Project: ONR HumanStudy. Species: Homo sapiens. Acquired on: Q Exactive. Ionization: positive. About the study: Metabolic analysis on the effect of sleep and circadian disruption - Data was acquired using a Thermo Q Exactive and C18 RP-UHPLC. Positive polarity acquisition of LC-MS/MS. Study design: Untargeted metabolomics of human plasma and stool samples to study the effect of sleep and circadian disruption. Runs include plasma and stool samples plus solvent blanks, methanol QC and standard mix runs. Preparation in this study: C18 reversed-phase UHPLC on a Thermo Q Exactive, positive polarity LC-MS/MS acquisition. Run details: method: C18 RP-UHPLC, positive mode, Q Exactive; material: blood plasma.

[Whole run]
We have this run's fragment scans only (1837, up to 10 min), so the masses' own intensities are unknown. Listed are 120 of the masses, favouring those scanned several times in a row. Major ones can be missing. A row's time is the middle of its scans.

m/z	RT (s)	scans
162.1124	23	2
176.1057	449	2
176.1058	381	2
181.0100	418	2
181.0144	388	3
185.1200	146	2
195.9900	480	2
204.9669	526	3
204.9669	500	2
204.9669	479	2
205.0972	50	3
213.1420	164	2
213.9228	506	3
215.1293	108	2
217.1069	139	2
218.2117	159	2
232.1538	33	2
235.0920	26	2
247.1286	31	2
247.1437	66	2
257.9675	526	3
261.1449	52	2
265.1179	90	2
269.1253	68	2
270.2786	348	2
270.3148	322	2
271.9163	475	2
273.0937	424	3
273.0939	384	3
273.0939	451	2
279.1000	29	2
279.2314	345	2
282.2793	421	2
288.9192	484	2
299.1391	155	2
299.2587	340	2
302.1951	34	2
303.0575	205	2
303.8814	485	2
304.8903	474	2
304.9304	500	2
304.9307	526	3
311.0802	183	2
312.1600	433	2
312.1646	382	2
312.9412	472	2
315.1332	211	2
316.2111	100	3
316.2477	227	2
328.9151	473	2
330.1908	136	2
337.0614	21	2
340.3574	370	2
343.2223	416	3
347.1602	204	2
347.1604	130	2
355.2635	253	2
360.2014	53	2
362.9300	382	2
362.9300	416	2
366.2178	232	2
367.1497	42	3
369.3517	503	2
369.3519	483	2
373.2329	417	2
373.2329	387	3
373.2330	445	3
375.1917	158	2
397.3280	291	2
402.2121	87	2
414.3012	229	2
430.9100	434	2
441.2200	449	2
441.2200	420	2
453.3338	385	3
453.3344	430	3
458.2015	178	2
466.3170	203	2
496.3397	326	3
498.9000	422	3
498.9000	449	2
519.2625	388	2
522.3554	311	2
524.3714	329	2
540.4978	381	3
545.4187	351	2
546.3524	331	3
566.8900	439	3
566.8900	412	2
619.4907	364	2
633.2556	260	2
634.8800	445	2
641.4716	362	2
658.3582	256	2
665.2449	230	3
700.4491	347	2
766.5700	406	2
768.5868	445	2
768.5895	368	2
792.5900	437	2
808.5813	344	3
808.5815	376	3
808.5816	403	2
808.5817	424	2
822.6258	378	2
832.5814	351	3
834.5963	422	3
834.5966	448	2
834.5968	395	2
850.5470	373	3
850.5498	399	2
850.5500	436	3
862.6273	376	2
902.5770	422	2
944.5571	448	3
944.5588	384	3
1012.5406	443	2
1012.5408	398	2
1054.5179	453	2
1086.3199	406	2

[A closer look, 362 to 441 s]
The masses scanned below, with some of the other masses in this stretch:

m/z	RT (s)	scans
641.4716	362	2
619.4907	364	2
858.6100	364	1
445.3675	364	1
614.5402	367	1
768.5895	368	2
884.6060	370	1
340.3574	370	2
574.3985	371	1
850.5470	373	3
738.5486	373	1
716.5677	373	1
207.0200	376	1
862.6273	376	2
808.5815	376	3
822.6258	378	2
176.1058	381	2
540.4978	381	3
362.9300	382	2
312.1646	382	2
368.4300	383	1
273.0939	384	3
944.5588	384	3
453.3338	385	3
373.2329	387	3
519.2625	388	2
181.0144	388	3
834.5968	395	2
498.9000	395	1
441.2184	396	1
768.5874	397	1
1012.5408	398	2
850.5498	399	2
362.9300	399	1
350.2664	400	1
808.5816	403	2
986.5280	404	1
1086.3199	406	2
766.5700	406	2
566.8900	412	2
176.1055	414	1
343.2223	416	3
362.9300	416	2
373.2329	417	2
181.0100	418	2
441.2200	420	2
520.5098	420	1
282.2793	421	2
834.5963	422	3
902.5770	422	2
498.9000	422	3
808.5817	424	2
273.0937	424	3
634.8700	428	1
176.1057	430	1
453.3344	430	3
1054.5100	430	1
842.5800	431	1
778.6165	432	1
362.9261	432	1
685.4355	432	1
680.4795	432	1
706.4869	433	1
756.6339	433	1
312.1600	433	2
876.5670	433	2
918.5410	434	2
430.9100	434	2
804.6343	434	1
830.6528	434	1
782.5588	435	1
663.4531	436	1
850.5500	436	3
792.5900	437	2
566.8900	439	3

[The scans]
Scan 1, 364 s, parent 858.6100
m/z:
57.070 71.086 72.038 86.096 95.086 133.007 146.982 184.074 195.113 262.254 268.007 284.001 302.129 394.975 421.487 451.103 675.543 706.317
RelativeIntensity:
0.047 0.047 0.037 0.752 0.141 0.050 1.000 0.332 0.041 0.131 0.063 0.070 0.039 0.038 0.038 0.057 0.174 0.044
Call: By mass alone: 95.086 C7H11+, 86.096 C5H12N+.

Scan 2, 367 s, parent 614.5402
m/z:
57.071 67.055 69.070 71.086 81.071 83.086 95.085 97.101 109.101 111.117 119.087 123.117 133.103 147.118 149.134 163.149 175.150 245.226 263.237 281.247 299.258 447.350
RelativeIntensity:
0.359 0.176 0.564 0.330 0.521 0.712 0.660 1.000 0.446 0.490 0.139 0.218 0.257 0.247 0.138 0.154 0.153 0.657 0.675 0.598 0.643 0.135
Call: Ion formula probably C36H72NO6+. Confidence 0.62.
Peak formulas, by exact mass: 299.258 = C18H35O3+; 281.247 = C18H33O2+; 263.237 = C18H31O+; 245.226 = C18H29+; 163.149 = C12H19+; 123.117 = C9H15+; 111.117 = C8H15+; 109.101 = C8H13+; 97.101 = C7H13+; 95.085 = C7H11+; 83.086 = C6H11+; 81.071 = C6H9+; 71.086 = C5H11+; 69.070 = C5H9+; 67.055 = C5H7+; 57.071 = C4H9+

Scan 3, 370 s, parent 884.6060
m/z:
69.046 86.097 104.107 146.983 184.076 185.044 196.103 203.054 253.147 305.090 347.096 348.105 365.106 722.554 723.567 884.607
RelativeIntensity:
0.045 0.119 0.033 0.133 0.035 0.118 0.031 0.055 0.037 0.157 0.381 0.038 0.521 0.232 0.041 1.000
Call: [M+Na]+ of Hex2Cer 34:1;O2, C46H87NO13. Confidence 0.91.
Peak formulas, by exact mass: 884.607 = C46H87NNaO13+ (precursor); 722.554 = C40H77NNaO8+; 305.090 = C15H15NO6+•; 203.054 = C8H11O6+; 185.044 = C8H9O5+; 184.076 = C12H10NO+; 104.107 = C5H14NO+; 86.097 = C5H12N+

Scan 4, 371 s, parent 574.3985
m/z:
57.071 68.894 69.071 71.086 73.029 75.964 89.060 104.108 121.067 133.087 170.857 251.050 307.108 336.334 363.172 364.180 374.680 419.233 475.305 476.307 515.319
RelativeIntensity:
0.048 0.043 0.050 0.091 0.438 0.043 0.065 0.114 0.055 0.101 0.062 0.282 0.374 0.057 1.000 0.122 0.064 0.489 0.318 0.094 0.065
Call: By mass alone: 104.108 C5H14NO+, 89.060 C4H9O2+, 73.029 C3H5O2+, 71.086 C5H11+.

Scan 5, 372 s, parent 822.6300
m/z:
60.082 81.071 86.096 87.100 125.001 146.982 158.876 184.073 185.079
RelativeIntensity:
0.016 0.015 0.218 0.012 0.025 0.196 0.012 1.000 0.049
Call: Probably PC O-40:5, C48H88NO7P, as [M+H]+. Confidence 0.88.
Peak formulas, by exact mass: 184.073 = C5H15NO4P+; 86.096 = C5H12N+

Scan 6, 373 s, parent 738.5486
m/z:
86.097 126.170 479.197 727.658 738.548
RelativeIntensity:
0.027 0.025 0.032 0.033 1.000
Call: Composition C40H77NNaO9+; not identified further. Another ion of the same compound would help confirm this.

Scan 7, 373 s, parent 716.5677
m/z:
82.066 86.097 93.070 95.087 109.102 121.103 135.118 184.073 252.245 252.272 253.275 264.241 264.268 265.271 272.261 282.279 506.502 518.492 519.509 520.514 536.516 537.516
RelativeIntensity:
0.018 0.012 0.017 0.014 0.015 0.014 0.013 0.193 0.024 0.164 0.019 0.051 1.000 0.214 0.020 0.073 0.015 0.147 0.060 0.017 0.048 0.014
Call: Probably HexCer 34:1;O3, C40H77NO9, as [M+H]+. Confidence 0.71.
Peak formulas, by exact mass: 518.492 = C34H64NO2+; 282.279 = C18H36NO+; 264.268 = C18H34N+

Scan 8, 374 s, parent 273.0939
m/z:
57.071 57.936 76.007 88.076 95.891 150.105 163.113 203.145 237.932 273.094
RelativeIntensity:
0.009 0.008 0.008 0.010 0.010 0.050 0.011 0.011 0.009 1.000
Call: Ion formula probably C10H18NaO7+. Another ion of the same compound would help confirm this.

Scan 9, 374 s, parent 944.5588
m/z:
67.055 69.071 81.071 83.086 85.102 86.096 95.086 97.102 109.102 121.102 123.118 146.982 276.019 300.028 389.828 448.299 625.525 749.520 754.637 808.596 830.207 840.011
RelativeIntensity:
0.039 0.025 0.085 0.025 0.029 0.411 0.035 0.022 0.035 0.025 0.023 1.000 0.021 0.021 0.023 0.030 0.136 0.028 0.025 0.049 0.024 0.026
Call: By mass alone: 86.096 C5H12N+, 81.071 C6H9+.

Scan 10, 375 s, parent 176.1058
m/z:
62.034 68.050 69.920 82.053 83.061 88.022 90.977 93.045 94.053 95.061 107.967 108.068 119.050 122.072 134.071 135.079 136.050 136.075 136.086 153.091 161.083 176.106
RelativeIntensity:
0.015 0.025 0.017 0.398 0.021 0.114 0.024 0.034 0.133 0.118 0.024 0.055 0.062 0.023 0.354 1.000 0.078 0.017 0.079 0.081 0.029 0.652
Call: Ion formula probably C11H14NO+. This scan alone may not settle the call.

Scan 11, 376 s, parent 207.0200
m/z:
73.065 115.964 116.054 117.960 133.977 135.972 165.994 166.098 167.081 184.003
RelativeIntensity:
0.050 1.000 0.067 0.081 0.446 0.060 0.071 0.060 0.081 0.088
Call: Likely inorganic or metal-containing ion. Confidence 0.80.

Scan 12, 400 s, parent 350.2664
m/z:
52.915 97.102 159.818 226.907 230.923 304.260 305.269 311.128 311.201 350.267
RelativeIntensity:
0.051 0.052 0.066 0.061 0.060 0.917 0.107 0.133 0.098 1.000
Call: Composition C19H37NNaO3+; not identified further. Another ion of the same compound would help confirm this. Confidence 0.93.
Peak formulas, by exact mass: 350.267 = C19H37NNaO3+ (precursor); 304.260 = C18H35NNaO+; 97.102 = C7H13+

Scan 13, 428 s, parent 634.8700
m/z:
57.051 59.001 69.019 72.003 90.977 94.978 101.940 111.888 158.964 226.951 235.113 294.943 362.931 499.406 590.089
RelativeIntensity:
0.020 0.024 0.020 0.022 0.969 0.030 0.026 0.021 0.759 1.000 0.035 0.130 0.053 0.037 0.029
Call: Likely inorganic or metal-containing ion. Confidence 0.80.

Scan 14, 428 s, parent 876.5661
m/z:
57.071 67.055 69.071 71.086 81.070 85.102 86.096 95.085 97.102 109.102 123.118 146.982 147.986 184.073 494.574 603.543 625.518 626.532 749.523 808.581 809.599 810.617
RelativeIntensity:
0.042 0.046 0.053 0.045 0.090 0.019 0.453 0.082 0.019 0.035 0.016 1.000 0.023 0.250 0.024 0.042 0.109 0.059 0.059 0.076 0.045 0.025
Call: By mass alone: 95.085 C7H11+, 86.096 C5H12N+, 81.070 C6H9+, 69.071 C5H9+.

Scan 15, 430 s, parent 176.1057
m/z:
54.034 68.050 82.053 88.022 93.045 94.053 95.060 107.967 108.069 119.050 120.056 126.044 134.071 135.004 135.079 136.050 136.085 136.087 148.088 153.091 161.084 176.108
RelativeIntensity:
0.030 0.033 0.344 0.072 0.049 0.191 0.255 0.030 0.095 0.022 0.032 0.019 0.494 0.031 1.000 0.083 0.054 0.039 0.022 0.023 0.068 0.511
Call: Ion formula probably C11H14NO+. This scan alone may not settle the call.

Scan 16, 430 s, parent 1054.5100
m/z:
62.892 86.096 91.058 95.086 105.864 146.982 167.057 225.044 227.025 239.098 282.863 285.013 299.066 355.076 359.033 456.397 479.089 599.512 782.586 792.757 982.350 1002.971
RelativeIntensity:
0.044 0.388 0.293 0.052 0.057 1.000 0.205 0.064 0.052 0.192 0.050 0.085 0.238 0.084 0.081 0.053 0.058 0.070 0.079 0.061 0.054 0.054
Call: By mass alone: 95.086 C7H11+, 86.096 C5H12N+.

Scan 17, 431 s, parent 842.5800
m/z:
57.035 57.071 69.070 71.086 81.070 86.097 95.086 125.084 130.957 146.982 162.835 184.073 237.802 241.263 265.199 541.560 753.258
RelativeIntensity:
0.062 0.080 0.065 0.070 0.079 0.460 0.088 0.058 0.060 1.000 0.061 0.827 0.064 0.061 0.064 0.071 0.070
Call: By mass alone: 95.086 C7H11+, 86.097 C5H12N+, 81.070 C6H9+, 71.086 C5H11+, 69.070 C5H9+, 57.071 C4H9+.

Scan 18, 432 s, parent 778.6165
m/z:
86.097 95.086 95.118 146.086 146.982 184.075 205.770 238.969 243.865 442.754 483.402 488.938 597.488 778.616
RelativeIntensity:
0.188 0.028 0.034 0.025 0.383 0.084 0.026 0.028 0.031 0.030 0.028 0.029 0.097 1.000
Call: Composition C44H85NNaO8+; not identified further. Another ion of the same compound would help confirm this.

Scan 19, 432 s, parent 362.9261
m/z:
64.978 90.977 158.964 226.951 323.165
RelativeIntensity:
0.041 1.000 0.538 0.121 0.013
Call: Likely salt cluster ion. Confidence 0.94.

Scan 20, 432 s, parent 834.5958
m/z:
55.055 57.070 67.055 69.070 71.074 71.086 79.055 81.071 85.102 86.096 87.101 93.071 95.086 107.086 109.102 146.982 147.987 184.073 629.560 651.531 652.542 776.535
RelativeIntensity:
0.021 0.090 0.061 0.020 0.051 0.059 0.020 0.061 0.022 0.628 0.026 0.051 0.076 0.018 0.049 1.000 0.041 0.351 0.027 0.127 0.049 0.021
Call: Likely formula C46H86NO8P ([M+Na]+, ion C46H86NNaO8P+). Confidence 0.82.
Peak formulas, by exact mass: 146.982 = C2H5NaO4P+; 95.086 = C7H11+; 93.071 = C7H9+; 86.096 = C5H12N+; 81.071 = C6H9+; 71.086 = C5H11+; 67.055 = C5H7+; 57.070 = C4H9+

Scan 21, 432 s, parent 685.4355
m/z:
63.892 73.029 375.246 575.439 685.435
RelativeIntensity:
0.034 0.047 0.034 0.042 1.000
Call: Composition C42H63NaO4P+; not identified further. Another ion of the same compound would help confirm this.

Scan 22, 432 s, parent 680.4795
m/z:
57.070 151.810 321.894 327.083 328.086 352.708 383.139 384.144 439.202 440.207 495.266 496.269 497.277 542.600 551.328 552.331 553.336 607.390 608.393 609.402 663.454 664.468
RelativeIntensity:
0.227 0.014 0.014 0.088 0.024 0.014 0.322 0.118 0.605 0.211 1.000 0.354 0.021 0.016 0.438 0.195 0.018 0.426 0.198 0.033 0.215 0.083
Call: [M+NH4]+ of C42H63O4P, probably Tris(2,4-di-tert-butylphenyl)phosphate, CC(C)(C)c1ccc(OP(=O)(Oc2ccc(C(C)(C)C)cc2C(C)(C)C)Oc2ccc(C(C)(C)C)cc2C(C)(C)C)c(C(C)(C)C)c1. Confidence 0.85.
Chance of each structure for C42H63O4P [M+NH4]+: 0.85 Tris(2,4-di-tert-butylphenyl)phosphate, CC(C)(C)c1ccc(OP(=O)(Oc2ccc(C(C)(C)C)cc2C(C)(C)C)Oc2ccc(C(C)(C)C)cc2C(C)(C)C)c(C(C)(C)C)c1; 0.15 something else
Peak formulas, by exact mass: 663.454 = C42H64O4P+; 607.390 = C38H56O4P+; 551.328 = C34H48O4P+; 495.266 = C30H40O4P+; 439.202 = C26H32O4P+; 383.139 = C22H24O4P+; 57.070 = C4H9+ from *C(C)(C)C

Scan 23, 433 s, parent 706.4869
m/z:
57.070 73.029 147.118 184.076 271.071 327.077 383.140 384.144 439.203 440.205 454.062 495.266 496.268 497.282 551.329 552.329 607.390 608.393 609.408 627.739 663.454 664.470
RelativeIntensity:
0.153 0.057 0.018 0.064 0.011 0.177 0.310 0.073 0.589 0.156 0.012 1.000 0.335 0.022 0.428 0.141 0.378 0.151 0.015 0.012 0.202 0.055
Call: By mass alone: 73.029 C3H5O2+, 57.070 C4H9+.

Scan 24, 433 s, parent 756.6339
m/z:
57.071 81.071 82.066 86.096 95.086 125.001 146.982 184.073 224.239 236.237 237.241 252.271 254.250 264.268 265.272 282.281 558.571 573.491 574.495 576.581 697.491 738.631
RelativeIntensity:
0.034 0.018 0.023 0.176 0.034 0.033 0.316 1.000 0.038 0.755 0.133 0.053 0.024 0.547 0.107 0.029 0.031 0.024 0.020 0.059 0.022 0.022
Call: Level 3: HexCer 38:1;O2 | C44H85NO8 | [M+H]+.
Peak formulas, by exact mass: 264.268 = C18H34N+; 236.237 = C16H30N+

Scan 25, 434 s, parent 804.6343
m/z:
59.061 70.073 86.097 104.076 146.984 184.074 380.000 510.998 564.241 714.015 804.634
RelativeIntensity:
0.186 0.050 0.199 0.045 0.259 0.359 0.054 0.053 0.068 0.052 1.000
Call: By mass alone: 86.097 C5H12N+, 59.061 C2H7N2+.

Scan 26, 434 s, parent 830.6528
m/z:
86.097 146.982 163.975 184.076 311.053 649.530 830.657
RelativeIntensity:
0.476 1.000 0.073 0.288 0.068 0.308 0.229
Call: Ion formula probably C48H89NNaO8+. Another ion of the same compound would help confirm this. Confidence 0.82.
Peak formulas, by exact mass: 830.657 = C48H89NNaO8+ (precursor); 649.530 = C39H71NO6+•; 184.076 = C12H10NO+; 86.097 = C5H12N+

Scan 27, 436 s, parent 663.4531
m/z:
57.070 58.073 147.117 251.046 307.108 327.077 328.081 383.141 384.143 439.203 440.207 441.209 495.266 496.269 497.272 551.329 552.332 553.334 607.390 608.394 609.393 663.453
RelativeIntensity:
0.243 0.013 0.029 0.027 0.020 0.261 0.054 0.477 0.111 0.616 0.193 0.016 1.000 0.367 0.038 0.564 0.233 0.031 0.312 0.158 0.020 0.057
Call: Elutes with scan 22, and together they fit one molecule, C42H63O4P, as [M+NH4]+ there and [M+H]+ here. C42H63O4P, seen as [M+H]+. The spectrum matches Tris(2,4-di-tert-butylphenyl)phosphate, CC(C)(C)c1ccc(OP(=O)(Oc2ccc(C(C)(C)C)cc2C(C)(C)C)Oc2ccc(C(C)(C)C)cc2C(C)(C)C)c(C(C)(C)C)c1 (MSI level 2).
Peak formulas, by exact mass: 663.453 = C42H64O4P+ (precursor); 607.390 = C38H56O4P+; 551.329 = C34H48O4P+; 495.266 = C30H40O4P+; 439.203 = C26H32O4P+; 383.141 = C22H24O4P+; 327.077 = C18H16O4P+

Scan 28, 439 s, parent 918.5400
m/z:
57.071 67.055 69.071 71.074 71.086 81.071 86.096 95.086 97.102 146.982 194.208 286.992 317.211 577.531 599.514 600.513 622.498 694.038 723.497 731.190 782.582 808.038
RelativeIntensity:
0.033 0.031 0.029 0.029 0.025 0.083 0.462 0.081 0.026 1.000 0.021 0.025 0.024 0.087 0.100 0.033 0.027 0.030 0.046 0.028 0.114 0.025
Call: By mass alone: 95.086 C7H11+, 86.096 C5H12N+, 81.071 C6H9+.

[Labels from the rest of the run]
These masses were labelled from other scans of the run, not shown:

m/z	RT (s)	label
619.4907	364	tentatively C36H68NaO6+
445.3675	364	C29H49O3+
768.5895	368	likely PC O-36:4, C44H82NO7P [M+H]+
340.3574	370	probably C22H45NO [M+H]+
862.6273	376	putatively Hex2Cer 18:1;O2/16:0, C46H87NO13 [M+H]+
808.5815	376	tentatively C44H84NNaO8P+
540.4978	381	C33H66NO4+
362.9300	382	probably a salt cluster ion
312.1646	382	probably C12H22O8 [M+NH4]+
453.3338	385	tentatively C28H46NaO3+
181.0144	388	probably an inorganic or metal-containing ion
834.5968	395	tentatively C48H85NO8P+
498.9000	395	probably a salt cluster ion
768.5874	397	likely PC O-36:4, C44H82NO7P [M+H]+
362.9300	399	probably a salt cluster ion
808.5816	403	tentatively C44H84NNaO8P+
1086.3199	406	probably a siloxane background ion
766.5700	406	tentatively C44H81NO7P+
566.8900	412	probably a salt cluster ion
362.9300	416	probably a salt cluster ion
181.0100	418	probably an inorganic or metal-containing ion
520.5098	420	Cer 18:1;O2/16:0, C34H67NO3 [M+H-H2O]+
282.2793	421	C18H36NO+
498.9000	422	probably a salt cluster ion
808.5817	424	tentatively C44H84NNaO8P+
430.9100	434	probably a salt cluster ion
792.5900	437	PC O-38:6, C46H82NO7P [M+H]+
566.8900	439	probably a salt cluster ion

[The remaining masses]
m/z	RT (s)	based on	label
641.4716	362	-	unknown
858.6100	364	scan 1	unknown
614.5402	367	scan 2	tentatively C36H72NO6+
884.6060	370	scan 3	Hex2Cer 34:1;O2, C46H87NO13 [M+Na]+
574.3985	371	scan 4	unknown
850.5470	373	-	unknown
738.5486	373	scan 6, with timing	probably [M+Na]+ of the molecule that gives 716.5677 (likely HexCer 34:1;O3)
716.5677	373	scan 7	likely HexCer 34:1;O3, C40H77NO9 [M+H]+
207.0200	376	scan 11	probably an inorganic or metal-containing ion
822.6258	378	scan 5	likely PC O-40:5, C48H88NO7P [M+H]+
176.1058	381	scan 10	tentatively C11H14NO+
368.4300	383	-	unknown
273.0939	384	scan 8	tentatively C10H18NaO7+
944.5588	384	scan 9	unknown
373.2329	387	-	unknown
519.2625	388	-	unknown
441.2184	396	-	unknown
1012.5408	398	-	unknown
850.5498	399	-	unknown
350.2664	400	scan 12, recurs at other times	probably C19H37NNaO3+ (perhaps background, or a peak's tail)
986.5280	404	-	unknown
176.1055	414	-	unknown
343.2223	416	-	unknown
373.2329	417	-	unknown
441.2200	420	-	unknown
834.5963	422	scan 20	probably C46H86NO8P [M+Na]+
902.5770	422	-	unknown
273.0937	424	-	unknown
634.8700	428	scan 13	probably an inorganic or metal-containing ion
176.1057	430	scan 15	tentatively C11H14NO+
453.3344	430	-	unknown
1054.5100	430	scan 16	unknown
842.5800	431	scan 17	unknown
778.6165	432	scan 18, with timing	probably [M+Na]+ of the molecule that gives 756.6339 (HexCer 38:1;O2)
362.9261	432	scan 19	probably a salt cluster ion
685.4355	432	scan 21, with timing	probably [M+Na]+ of the molecule that gives 663.4531 (putatively Tris(2,4-di-tert-butylphenyl)phosphate), usually a lab contaminant
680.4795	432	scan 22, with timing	probably [M+NH4]+ of the molecule that gives 663.4531 (putatively Tris(2,4-di-tert-butylphenyl)phosphate), usually a lab contaminant
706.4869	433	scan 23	unknown
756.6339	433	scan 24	HexCer 38:1;O2, C44H85NO8 [M+H]+
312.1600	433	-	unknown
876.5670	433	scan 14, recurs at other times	unknown (perhaps background, or a peak's tail)
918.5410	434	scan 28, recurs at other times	unknown (perhaps background, or a peak's tail)
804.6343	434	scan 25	unknown
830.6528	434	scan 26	tentatively C48H89NNaO8+
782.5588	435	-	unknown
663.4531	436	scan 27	putatively Tris(2,4-di-tert-butylphenyl)phosphate, C42H63O4P [M+H]+, usually a lab contaminant
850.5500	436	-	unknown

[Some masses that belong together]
- At 373 s, 2 masses probably come from one molecule, likely HexCer 34:1;O3 (C40H77NO9): 716.5677 [M+H]+ and 738.5486 [M+Na]+.
- At 433 s, 2 masses probably come from one molecule, HexCer 38:1;O2 (C44H85NO8): 756.6339 [M+H]+ and 778.6165 [M+Na]+.
- At 436 s, 3 masses probably come from one molecule, putatively Tris(2,4-di-tert-butylphenyl)phosphate (C42H63O4P), usually a lab contaminant: 663.4531 [M+H]+, 685.4355 [M+Na]+ and 680.4795 [M+NH4]+.